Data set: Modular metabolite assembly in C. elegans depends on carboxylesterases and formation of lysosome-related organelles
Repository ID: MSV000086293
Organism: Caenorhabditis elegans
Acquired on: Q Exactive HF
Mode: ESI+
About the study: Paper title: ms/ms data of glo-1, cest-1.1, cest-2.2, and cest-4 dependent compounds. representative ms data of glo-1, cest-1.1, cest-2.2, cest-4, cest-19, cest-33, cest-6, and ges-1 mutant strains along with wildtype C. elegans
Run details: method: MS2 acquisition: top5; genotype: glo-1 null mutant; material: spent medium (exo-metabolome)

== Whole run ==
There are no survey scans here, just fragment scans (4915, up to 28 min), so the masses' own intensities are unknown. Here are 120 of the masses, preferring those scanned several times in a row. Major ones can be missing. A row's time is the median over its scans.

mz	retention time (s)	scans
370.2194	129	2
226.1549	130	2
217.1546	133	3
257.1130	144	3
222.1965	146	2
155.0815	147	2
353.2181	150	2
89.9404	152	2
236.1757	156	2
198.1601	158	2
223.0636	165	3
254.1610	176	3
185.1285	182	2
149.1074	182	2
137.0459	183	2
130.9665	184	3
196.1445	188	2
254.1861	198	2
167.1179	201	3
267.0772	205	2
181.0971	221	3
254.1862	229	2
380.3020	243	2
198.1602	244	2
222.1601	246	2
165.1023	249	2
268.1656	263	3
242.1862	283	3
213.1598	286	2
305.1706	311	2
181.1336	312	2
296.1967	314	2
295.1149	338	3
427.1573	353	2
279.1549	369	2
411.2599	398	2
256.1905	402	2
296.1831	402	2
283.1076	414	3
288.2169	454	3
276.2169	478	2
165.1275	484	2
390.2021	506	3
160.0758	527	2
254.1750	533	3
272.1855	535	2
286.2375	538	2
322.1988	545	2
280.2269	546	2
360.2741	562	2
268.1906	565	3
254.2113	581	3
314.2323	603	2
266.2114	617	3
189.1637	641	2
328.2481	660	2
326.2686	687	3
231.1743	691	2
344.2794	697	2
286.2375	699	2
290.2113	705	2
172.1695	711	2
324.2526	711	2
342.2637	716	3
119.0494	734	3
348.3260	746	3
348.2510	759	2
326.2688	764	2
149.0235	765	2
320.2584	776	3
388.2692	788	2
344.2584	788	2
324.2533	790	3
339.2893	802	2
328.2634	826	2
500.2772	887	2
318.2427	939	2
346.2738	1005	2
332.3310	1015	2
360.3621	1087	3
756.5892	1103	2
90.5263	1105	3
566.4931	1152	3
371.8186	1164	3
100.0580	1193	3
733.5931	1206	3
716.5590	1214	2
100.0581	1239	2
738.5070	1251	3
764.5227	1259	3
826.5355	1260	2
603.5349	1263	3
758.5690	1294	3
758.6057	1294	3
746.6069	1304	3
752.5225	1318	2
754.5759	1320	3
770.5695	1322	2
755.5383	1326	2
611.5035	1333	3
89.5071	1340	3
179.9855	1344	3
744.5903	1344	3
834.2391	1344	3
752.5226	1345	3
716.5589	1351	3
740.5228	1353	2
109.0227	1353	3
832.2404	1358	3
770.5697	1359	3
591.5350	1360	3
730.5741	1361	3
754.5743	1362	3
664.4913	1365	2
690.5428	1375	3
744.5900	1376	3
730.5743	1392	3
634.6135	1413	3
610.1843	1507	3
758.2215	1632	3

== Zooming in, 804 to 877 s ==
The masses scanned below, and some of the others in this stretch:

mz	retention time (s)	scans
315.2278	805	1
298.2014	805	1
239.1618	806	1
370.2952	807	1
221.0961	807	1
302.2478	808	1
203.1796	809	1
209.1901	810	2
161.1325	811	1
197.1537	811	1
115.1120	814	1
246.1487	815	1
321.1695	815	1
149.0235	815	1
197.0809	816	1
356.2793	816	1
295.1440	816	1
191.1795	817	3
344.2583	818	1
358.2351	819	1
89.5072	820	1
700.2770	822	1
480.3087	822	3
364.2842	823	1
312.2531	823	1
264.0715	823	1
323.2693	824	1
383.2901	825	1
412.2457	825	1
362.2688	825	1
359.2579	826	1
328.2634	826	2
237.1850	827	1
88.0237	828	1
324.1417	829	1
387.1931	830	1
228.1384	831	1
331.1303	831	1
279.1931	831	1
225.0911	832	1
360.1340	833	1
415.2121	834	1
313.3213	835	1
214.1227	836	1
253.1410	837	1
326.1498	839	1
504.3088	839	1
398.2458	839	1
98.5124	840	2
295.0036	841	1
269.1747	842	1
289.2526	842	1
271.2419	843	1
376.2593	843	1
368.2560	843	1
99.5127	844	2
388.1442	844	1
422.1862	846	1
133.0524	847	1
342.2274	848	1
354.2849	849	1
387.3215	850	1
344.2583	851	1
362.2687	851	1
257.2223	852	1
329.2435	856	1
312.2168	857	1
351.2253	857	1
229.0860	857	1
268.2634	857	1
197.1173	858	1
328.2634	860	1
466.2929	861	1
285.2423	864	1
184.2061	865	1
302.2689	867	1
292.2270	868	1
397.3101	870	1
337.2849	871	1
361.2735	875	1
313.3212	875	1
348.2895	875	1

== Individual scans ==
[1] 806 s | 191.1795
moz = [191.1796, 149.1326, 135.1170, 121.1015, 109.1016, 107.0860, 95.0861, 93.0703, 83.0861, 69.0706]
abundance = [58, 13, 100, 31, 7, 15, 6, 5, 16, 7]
Ion formula C14H23+; adduct and structure open. Confidence 1.00.
Annotated peaks:
  191.1796 precursor
  149.1326 C11H17+ (C3H6 lost)
  135.1170 C10H15+ (C4H8 lost)
  121.1015 C9H13+ (C5H10 lost)
  109.1016 C8H13+ (C6H10 lost)
  107.0860 C8H11+ (C6H12 lost)
  95.0861 C7H11+ (C7H12 lost)
  93.0703 C7H9+ (C7H14 lost)
  83.0861 C6H11+
  69.0706 C5H9+

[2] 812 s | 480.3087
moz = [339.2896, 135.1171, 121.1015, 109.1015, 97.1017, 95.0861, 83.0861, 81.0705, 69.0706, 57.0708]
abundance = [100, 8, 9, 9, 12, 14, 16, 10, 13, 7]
Lipid: LPE 18:1 (C23H46NO7P, [M+H]+).
Annotated peaks:
  135.1171 C10H15+
  121.1015 C9H13+
  109.1015 C8H13+
  97.1017 C7H13+
  95.0861 C7H11+
  83.0861 C6H11+
  81.0705 C6H9+
  69.0706 C5H9+
  57.0708 C4H9+

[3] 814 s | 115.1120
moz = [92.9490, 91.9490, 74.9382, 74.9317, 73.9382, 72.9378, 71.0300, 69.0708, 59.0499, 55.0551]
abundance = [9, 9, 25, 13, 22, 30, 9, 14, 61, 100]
C7H15O+; most likely C7H14O as [M+H]+. No structure assigned. Confidence 0.84.
Annotated peaks:
  69.0708 C5H9+ (C2H6O lost)
  59.0499 C3H7O+ (C4H8 lost)
  55.0551 C4H7+ (C3H8O lost)
Ranked candidates for C7H14O [M+H]+:
  5-Methyl-2-hexanone, CC(=O)CCC(C)C, p=20%
  Heptanal, CCCCCCC=O, p=9%
  4-methyl-2-hexanone, CCC(C)CC(C)=O, p=6%
  3-Heptanone, CCCCC(=O)CC, p=5%
  5-Methylhexan-3-one, CCC(=O)CC(C)C, p=3%
  none of these, p=57%

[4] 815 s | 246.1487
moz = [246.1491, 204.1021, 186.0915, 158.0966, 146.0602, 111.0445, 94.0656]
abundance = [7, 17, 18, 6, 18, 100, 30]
C15H20NO2+; most likely C15H19NO2 as [M+H]+. No structure assigned. Confidence 0.82.
Annotated peaks:
  246.1491 precursor
  204.1021 C12H14NO2+ (C3H6 lost)
  186.0915 C12H12NO+ (C3H8O lost)
  158.0966 C11H12N+ (C4H8O2 lost)
  146.0602 C9H8NO+
  111.0445 C6H7O2+
  94.0656 C6H8N+

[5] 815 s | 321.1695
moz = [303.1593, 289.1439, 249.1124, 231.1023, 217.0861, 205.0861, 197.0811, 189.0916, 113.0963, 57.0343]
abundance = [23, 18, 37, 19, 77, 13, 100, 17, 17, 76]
Ion formula C18H25O5+; adduct and structure open. Confidence 0.99.
Annotated peaks:
  289.1439 C17H21O4+ (CH4O lost)
  249.1124 C14H17O4+ (C4H8O lost)
  231.1023 C14H15O3+ (C4H10O2 lost)
  217.0861 C13H13O3+
  205.0861 C12H13O3+
  197.0811 C10H13O4+
  189.0916 C12H13O2+
  113.0963 C7H13O+
  57.0343 C3H5O+

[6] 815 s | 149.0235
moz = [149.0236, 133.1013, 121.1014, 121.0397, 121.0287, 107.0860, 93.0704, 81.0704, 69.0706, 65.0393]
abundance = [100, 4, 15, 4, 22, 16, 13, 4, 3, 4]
Ion formula C8H5O3+; adduct and structure open.

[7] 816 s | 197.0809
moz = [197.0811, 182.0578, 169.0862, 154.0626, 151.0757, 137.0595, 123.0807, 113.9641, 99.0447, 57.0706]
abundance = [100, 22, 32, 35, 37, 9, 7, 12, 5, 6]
Losses from the precursor: CO to 169.0862, CH2O2 to 151.0757, C2H4O2 to 137.0595, C2H2O3 to 123.0807. By mass alone: 123.0807 C8H11O+, 99.0447 C5H7O2+.

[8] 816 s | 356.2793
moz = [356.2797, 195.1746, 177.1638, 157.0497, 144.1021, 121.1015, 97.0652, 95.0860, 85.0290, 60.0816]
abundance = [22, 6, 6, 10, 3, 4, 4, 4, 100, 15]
Fragments are those of a acylcarnitine. Mass fits CAR 13:1, C20H37NO4, as [M+H]+.
Annotated peaks:
  356.2797 precursor
  195.1746 C13H23O+
  177.1638 C13H21+
  157.0497 C7H9O4+
  85.0290 C4H5O2+
  60.0816 C3H10N+

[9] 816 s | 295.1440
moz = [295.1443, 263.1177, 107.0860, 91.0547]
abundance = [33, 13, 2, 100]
C18H19N2O2+; most likely C18H18N2O2 as [M+H]+. No structure assigned. Confidence 0.84.
Annotated peaks:
  295.1443 precursor
  91.0547 C7H7+

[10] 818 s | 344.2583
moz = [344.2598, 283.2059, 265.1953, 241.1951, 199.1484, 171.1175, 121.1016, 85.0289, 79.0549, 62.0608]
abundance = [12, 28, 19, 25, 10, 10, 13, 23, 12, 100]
Lipid: NAE 20:6 (C22H33NO2, [M+H]+).
Annotated peaks:
  344.2598 precursor
  283.2059 C20H27O+ (C2H7NO lost)
  265.1953 C20H25+
  241.1951 C18H25+
  199.1484 C15H19+
  171.1175 C13H15+
  121.1016 C9H13+
  85.0289 C4H5O2+
  79.0549 C6H7+
  62.0608 C2H8NO+

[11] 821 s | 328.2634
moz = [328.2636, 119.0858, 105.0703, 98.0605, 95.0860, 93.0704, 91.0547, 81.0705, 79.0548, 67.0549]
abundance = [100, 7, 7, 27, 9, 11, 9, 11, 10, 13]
Ion formula probably C22H34NO+. Confidence 0.78.
Annotated peaks:
  328.2636 precursor
  119.0858 C9H11+
  105.0703 C8H9+
  98.0605 C5H8NO+
  95.0860 C7H11+
  93.0704 C7H9+
  91.0547 C7H7+
  81.0705 C6H9+
  79.0548 C6H7+
  67.0549 C5H7+

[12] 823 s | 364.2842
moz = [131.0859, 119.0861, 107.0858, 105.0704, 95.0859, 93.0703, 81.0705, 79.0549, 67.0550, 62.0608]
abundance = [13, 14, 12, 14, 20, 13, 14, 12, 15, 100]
C22H38NO3+; most likely C22H37NO3 as [M+H]+. No structure assigned. Confidence 0.79.
Annotated peaks:
  131.0859 C10H11+
  119.0861 C9H11+
  107.0858 C8H11+
  105.0704 C8H9+
  95.0859 C7H11+
  93.0703 C7H9+
  81.0705 C6H9+
  79.0549 C6H7+
  67.0550 C5H7+
  62.0608 C2H8NO+

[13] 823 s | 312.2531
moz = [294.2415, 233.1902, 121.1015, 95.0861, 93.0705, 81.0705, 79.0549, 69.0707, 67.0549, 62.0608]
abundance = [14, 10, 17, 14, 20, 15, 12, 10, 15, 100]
Tentatively the lipid NAE 16:2;O (C18H33NO3, [M+H]+). Confidence 0.60.
Annotated peaks:
  233.1902 C16H25O+
  121.1015 C9H13+
  95.0861 C7H11+
  93.0705 C7H9+
  81.0705 C6H9+
  79.0549 C6H7+
  69.0707 C5H9+
  67.0549 C5H7+
  62.0608 C2H8NO+

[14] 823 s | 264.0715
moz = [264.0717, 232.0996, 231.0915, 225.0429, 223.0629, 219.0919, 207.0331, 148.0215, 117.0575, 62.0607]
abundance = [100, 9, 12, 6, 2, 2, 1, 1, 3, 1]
By mass alone: 62.0607 C2H8NO+.

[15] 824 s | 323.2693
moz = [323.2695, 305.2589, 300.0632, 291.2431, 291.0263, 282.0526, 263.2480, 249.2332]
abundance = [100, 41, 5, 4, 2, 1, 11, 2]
Ion formula C19H35N2O2+; adduct and structure open.

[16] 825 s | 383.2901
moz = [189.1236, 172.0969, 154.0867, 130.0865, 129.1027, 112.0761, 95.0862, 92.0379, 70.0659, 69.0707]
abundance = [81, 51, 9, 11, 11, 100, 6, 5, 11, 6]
By mass alone: 154.0867 C8H12NO2+, 130.0865 C6H12NO2+, 129.1027 C6H13N2O+, 112.0761 C6H10NO+, 95.0862 C7H11+, 70.0659 C4H8N+.

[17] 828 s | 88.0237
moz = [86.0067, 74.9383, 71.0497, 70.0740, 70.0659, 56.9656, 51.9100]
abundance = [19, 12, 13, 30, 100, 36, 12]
Unassigned.

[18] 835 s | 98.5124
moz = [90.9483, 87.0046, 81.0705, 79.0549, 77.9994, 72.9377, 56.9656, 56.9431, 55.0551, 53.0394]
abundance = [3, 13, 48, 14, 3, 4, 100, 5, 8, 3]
Unassigned.

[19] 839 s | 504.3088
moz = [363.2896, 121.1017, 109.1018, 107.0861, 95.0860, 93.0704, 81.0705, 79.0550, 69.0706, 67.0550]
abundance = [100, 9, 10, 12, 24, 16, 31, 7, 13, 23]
Level 3: LPE 20:3 | C25H46NO7P | [M+H]+.
Annotated peaks:
  121.1017 C9H13+
  109.1018 C8H13+
  107.0861 C8H11+
  95.0860 C7H11+
  93.0704 C7H9+
  81.0705 C6H9+
  79.0550 C6H7+
  69.0706 C5H9+
  67.0550 C5H7+

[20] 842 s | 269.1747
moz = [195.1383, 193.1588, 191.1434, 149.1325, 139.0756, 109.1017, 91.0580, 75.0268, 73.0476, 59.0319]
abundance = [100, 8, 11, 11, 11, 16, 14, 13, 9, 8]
C15H25O4+; most likely C15H24O4 as [M+H]+. No structure assigned. Confidence 0.87.
Annotated peaks:
  195.1383 C12H19O2+ (C3H6O2 lost)
  193.1588 C13H21O+ (C2H4O3 lost)
  191.1434 C13H19O+ (C2H6O3 lost)
  149.1325 C11H17+
  139.0756 C8H11O2+
  109.1017 C8H13+

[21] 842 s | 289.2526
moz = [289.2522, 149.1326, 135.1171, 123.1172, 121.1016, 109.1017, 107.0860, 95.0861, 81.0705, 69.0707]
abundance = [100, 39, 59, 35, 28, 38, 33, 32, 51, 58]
Ion formula C20H33O+; adduct and structure open. Confidence 1.00.
Annotated peaks:
  289.2522 precursor
  149.1326 C11H17+
  135.1171 C10H15+
  123.1172 C9H15+
  121.1016 C9H13+
  109.1017 C8H13+
  107.0860 C8H11+
  95.0861 C7H11+
  81.0705 C6H9+
  69.0707 C5H9+

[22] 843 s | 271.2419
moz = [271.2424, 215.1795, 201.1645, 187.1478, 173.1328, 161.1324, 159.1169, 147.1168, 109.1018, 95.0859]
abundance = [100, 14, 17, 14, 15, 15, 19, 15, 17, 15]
Losses from the precursor: C4H8 to 215.1795. By mass alone: 173.1328 C13H17+, 109.1018 C8H13+, 95.0859 C7H11+.

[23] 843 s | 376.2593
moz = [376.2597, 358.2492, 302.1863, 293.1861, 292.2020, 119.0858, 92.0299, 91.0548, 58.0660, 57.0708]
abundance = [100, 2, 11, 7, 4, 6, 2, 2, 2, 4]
Ion formula probably C21H34N3O3+.

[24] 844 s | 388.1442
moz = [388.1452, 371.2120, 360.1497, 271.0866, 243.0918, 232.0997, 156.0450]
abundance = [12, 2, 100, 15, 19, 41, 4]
Losses from the precursor: CO to 360.1497.

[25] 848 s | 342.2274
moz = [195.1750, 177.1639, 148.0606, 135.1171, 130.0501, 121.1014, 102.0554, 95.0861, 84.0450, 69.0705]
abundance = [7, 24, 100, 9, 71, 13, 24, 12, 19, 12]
Ion formula C18H32NO5+; adduct and structure open. Confidence 1.00. Class: Carboxylic acids and derivatives.
Annotated peaks:
  195.1750 C13H23O+
  177.1639 C13H21+
  148.0606 C5H10NO4+
  135.1171 C10H15+
  130.0501 C5H8NO3+
  121.1014 C9H13+
  102.0554 C4H8NO2+
  95.0861 C7H11+
  84.0450 C4H6NO+
  69.0705 C5H9+

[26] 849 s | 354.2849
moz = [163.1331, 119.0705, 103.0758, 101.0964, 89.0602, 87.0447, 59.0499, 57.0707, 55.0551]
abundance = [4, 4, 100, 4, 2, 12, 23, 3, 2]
C17H40NO6+; most likely C17H36O6 as [M+NH4]+. No structure assigned. Confidence 0.95. Class: Organooxygen compounds.
Annotated peaks:
  103.0758 C5H11O2+
  87.0447 C4H7O2+
  59.0499 C3H7O+
Ranked candidates for C17H36O6 [M+NH4]+:
  CCCCOCCOCCOCOCCOCCOCCCC, p=42%
  none of these, p=58%

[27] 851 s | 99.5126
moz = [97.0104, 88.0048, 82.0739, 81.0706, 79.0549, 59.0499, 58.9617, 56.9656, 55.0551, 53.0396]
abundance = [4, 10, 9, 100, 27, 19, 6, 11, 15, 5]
Not annotated.

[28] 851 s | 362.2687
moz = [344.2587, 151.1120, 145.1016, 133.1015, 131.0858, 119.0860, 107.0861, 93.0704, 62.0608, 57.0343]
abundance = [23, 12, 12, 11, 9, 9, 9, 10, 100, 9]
Ion formula C22H36NO3+; adduct and structure open. Confidence 1.00.
Annotated peaks:
  151.1120 C10H15O+
  145.1016 C11H13+
  133.1015 C10H13+
  131.0858 C10H11+
  119.0860 C9H11+
  107.0861 C8H11+
  93.0704 C7H9+
  62.0608 C2H8NO+
  57.0343 C3H5O+

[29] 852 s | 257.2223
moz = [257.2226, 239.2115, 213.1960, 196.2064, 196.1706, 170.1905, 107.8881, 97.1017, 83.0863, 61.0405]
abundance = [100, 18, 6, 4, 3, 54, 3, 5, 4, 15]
Losses from the precursor: H2O to 239.2115. By mass alone: 97.1017 C7H13+, 83.0863 C6H11+.

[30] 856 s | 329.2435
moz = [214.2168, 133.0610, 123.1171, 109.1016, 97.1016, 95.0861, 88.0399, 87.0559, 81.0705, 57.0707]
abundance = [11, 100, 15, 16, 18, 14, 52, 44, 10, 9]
C17H33N2O4+; most likely C17H32N2O4 as [M+H]+. No structure assigned. Confidence 0.99. Class: Carboxylic acids and derivatives.
Annotated peaks:
  214.2168 C13H28NO+
  133.0610 C4H9N2O3+
  123.1171 C9H15+
  109.1016 C8H13+
  97.1016 C7H13+
  95.0861 C7H11+
  88.0399 C3H6NO2+
  87.0559 C3H7N2O+
  81.0705 C6H9+
  57.0707 C4H9+

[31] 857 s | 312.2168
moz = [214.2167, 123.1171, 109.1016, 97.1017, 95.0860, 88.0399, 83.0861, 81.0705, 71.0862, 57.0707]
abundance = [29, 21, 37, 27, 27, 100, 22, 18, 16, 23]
Appears at about the same time as scan 30, and together they fit one molecule, C17H32N2O4, as [M+H]+ there and [M+H-NH3]+ here. The ion is then C17H30NO4+.
Annotated peaks:
  214.2167 C13H28NO+ (C4H2O3 lost)
  123.1171 C9H15+
  109.1016 C8H13+
  97.1017 C7H13+
  95.0860 C7H11+
  88.0399 C3H6NO2+
  83.0861 C6H11+
  81.0705 C6H9+
  71.0862 C5H11+
  57.0707 C4H9+

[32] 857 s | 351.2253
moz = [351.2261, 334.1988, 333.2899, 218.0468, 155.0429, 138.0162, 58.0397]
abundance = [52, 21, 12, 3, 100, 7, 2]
Appears at about the same time as scan 30, and together they fit one molecule, C17H32N2O4, as [M+H]+ there and [M+Na]+ here. So this ion is probably C17H32N2NaO4+.
Annotated peaks:
  351.2261 precursor
  155.0429 C4H8N2NaO3+
  138.0162 C4H5NNaO3+

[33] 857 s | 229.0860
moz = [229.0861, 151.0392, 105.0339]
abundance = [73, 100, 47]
Tentatively oxybenzone, COc1ccc(C(=O)c2ccccc2)c(O)c1 or a related isomer (C14H12O3, [M+H]+). Confidence 0.60. Class: Benzene and substituted derivatives.
Annotated peaks:
  229.0861 precursor
  151.0392 C8H7O3+ (C6H6 lost)
  105.0339 C7H5O+
Ranked candidates for C14H12O3 [M+H]+:
  oxybenzone, COc1ccc(C(=O)c2ccccc2)c(O)c1, p=48%
  (2-hydroxy-5-methoxyphenyl)-phenylmethanone, COc1ccc(O)c(C(=O)c2ccccc2)c1, p=5%
  (4-hydroxy-3-methoxyphenyl)-phenylmethanone, COc1cc(C(=O)c2ccccc2)ccc1O, p=4%
  (2,6-dihydroxy-4-methylphenyl)-phenylmethanone, Cc1cc(O)c(C(=O)c2ccccc2)c(O)c1, p=4%
  none of these, p=39%

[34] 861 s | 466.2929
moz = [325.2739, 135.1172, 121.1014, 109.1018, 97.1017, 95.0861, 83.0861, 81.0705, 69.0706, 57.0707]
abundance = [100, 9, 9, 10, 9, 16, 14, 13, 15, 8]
Level 3: LPE 17:1 | C22H44NO7P | [M+H]+. Double-bond position and branching are not determined.
Annotated peaks:
  135.1172 C10H15+
  121.1014 C9H13+
  109.1018 C8H13+
  97.1017 C7H13+
  95.0861 C7H11+
  83.0861 C6H11+
  81.0705 C6H9+
  69.0706 C5H9+
  57.0707 C4H9+

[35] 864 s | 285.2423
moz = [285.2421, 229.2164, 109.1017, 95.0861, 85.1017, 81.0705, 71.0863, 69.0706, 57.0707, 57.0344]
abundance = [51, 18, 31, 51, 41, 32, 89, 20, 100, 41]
Ion formula C17H33O3+; adduct and structure open. Confidence 1.00. Class: Glycerolipids.
Annotated peaks:
  285.2421 precursor
  229.2164 C14H29O2+ (C3H4O lost)
  109.1017 C8H13+
  95.0861 C7H11+
  85.1017 C6H13+
  81.0705 C6H9+
  71.0863 C5H11+
  69.0706 C5H9+
  57.0707 C4H9+
  57.0344 C3H5O+

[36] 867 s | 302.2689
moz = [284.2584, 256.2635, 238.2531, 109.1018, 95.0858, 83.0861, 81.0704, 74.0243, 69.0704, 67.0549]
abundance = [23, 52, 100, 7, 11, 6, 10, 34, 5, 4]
C17H36NO3+; most likely C17H35NO3 as [M+H]+. No structure assigned. Confidence 0.99. Class: Carboxylic acids and derivatives.
Annotated peaks:
  238.2531 C16H32N+ (CH2O2 + H2O lost)
  109.1018 C8H13+
  95.0858 C7H11+
  83.0861 C6H11+
  81.0704 C6H9+
  74.0243 C2H4NO2+
  69.0704 C5H9+
  67.0549 C5H7+
Ranked candidates for C17H35NO3 [M+H]+:
  CCCCCCCCCCCCCCC(O)C(N)C(=O)O (in silico), p=13%
  CC(C)CCCCCCCCCCCC(O)C(N)C(=O)O (in silico), p=5%
  none of these, p=82%

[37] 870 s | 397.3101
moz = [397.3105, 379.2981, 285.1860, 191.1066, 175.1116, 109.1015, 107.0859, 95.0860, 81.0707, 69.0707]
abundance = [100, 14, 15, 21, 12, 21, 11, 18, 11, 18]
By mass alone: 109.1015 C8H13+, 107.0859 C8H11+, 95.0860 C7H11+, 81.0707 C6H9+, 69.0707 C5H9+.

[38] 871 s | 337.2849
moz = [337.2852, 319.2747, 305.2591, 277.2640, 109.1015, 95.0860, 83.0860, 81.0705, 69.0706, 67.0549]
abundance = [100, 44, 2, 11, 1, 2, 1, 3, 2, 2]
Ion formula C20H37N2O2+; adduct and structure open. Confidence 0.99.
Annotated peaks:
  337.2852 precursor
  319.2747 C20H35N2O+ (H2O lost)
  95.0860 C7H11+
  81.0705 C6H9+
  69.0706 C5H9+
  67.0549 C5H7+

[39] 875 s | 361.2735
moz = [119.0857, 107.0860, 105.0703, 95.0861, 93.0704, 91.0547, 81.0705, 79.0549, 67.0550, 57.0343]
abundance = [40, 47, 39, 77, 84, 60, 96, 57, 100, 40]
Ion formula C23H37O3+; adduct and structure open. Confidence 1.00.
Annotated peaks:
  119.0857 C9H11+
  107.0860 C8H11+
  105.0703 C8H9+
  95.0861 C7H11+
  93.0704 C7H9+
  91.0547 C7H7+
  81.0705 C6H9+
  79.0549 C6H7+
  67.0550 C5H7+
  57.0343 C3H5O+

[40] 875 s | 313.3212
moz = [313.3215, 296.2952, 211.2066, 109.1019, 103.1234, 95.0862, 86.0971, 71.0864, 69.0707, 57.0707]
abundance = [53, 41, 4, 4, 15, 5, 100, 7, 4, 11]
C19H41N2O+; most likely C19H40N2O as [M+H]+. No structure assigned. Confidence 0.98. Class: Fatty Acyls.
Annotated peaks:
  313.3215 precursor
  296.2952 C19H38NO+ (NH3 lost)
  211.2066 C14H27O+
  103.1234 C5H15N2+
  95.0862 C7H11+
  86.0971 C5H12N+
  71.0864 C5H11+
  57.0707 C4H9+

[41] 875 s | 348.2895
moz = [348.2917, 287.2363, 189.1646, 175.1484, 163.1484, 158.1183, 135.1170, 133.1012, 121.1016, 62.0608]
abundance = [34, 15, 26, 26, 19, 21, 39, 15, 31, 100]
Fragments are those of a N-acylethanolamine. Mass fits NAE 20:4, C22H37NO2, as [M+H]+.
Annotated peaks:
  348.2917 precursor
  189.1646 C14H21+
  175.1484 C13H19+
  163.1484 C12H19+
  158.1183 C8H16NO2+
  135.1170 C10H15+
  133.1012 C10H13+
  121.1016 C9H13+
  62.0608 C2H8NO+

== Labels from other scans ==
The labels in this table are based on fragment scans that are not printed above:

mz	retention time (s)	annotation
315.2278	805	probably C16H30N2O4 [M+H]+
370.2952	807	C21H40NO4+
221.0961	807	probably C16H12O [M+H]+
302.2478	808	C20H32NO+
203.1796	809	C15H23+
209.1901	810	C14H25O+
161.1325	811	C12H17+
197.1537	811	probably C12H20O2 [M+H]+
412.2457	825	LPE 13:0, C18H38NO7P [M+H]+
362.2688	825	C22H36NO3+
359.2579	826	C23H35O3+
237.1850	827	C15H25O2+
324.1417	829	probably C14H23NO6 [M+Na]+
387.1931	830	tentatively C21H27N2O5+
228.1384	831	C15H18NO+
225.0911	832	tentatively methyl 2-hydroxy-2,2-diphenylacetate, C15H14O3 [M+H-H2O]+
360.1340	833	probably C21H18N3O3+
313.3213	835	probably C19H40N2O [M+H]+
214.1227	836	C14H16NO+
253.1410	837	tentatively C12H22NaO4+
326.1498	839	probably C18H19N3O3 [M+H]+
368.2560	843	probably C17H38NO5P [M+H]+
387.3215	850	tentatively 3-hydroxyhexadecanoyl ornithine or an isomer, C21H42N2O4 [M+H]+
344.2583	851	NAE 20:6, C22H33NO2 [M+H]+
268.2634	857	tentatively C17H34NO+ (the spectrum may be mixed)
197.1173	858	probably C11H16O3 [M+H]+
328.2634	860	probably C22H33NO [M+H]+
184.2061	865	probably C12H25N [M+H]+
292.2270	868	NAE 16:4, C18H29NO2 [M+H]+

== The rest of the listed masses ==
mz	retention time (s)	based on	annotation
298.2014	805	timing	probably [M+H-NH3]+ of the molecule that gives 315.2278 (C16H30N2O4)
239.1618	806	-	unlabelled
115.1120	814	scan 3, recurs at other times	probably C7H14O [M+H]+ (perhaps background, or a peak's tail)
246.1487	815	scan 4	probably C15H19NO2 [M+H]+
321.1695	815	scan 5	C18H25O5+
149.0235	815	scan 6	probably C8H5O3+
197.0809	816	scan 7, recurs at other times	unlabelled (perhaps background, or a peak's tail)
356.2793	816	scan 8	CAR 13:1, C20H37NO4 [M+H]+
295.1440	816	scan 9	probably C18H18N2O2 [M+H]+
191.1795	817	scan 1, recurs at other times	C14H23+ (perhaps background, or a peak's tail)
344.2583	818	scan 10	NAE 20:6, C22H33NO2 [M+H]+
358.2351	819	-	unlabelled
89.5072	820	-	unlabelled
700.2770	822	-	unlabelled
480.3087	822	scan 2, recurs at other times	LPE 18:1, C23H46NO7P [M+H]+ (perhaps background, or a peak's tail)
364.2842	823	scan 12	probably C22H37NO3 [M+H]+
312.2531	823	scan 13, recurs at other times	tentatively NAE 16:2;O, C18H33NO3 [M+H]+ (perhaps background, or a peak's tail)
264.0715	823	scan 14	unlabelled
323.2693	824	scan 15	probably C19H35N2O2+
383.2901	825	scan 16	unlabelled
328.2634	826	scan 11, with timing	probably [M+H-2H2O]+ of the molecule that gives 364.2842 (C22H37NO3)
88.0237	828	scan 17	unlabelled
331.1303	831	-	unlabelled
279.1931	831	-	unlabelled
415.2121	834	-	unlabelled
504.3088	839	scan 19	LPE 20:3, C25H46NO7P [M+H]+
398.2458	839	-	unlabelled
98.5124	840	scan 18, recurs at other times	unlabelled (perhaps background, or a peak's tail)
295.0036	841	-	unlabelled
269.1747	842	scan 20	probably C15H24O4 [M+H]+
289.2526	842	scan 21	C20H33O+
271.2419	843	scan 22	unlabelled
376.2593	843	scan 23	tentatively C21H34N3O3+
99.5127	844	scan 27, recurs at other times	unlabelled (perhaps background, or a peak's tail)
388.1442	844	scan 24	unlabelled
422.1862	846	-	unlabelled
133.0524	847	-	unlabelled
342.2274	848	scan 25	C18H32NO5+
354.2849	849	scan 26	probably C17H36O6 [M+NH4]+
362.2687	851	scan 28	C22H36NO3+
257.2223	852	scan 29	unlabelled
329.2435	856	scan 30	probably C17H32N2O4 [M+H]+
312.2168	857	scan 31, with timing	probably [M+H-NH3]+ of the molecule that gives 329.2435 (C17H32N2O4)
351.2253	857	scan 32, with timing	probably [M+Na]+ of the molecule that gives 329.2435 (C17H32N2O4)
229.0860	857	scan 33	tentatively oxybenzone or an isomer, C14H12O3 [M+H]+
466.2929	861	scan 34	LPE 17:1, C22H44NO7P [M+H]+
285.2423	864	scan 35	C17H33O3+
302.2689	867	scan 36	probably C17H35NO3 [M+H]+
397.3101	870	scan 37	unlabelled
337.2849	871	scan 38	C20H37N2O2+
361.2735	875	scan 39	C23H37O3+
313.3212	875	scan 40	probably C19H40N2O [M+H]+
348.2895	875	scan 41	NAE 20:4, C22H37NO2 [M+H]+

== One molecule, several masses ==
- At 805 s, 2 masses probably come from one molecule, C16H30N2O4: 315.2278 [M+H]+ and 298.2014 [M+H-NH3]+.
- At 823 s, 2 masses probably come from one molecule, C22H37NO3: 364.2842 [M+H]+ and 328.2634 [M+H-2H2O]+.
- At 856 s, 3 masses probably come from one molecule, C17H32N2O4: 329.2435 [M+H]+, 351.2253 [M+Na]+ and 312.2168 [M+H-NH3]+.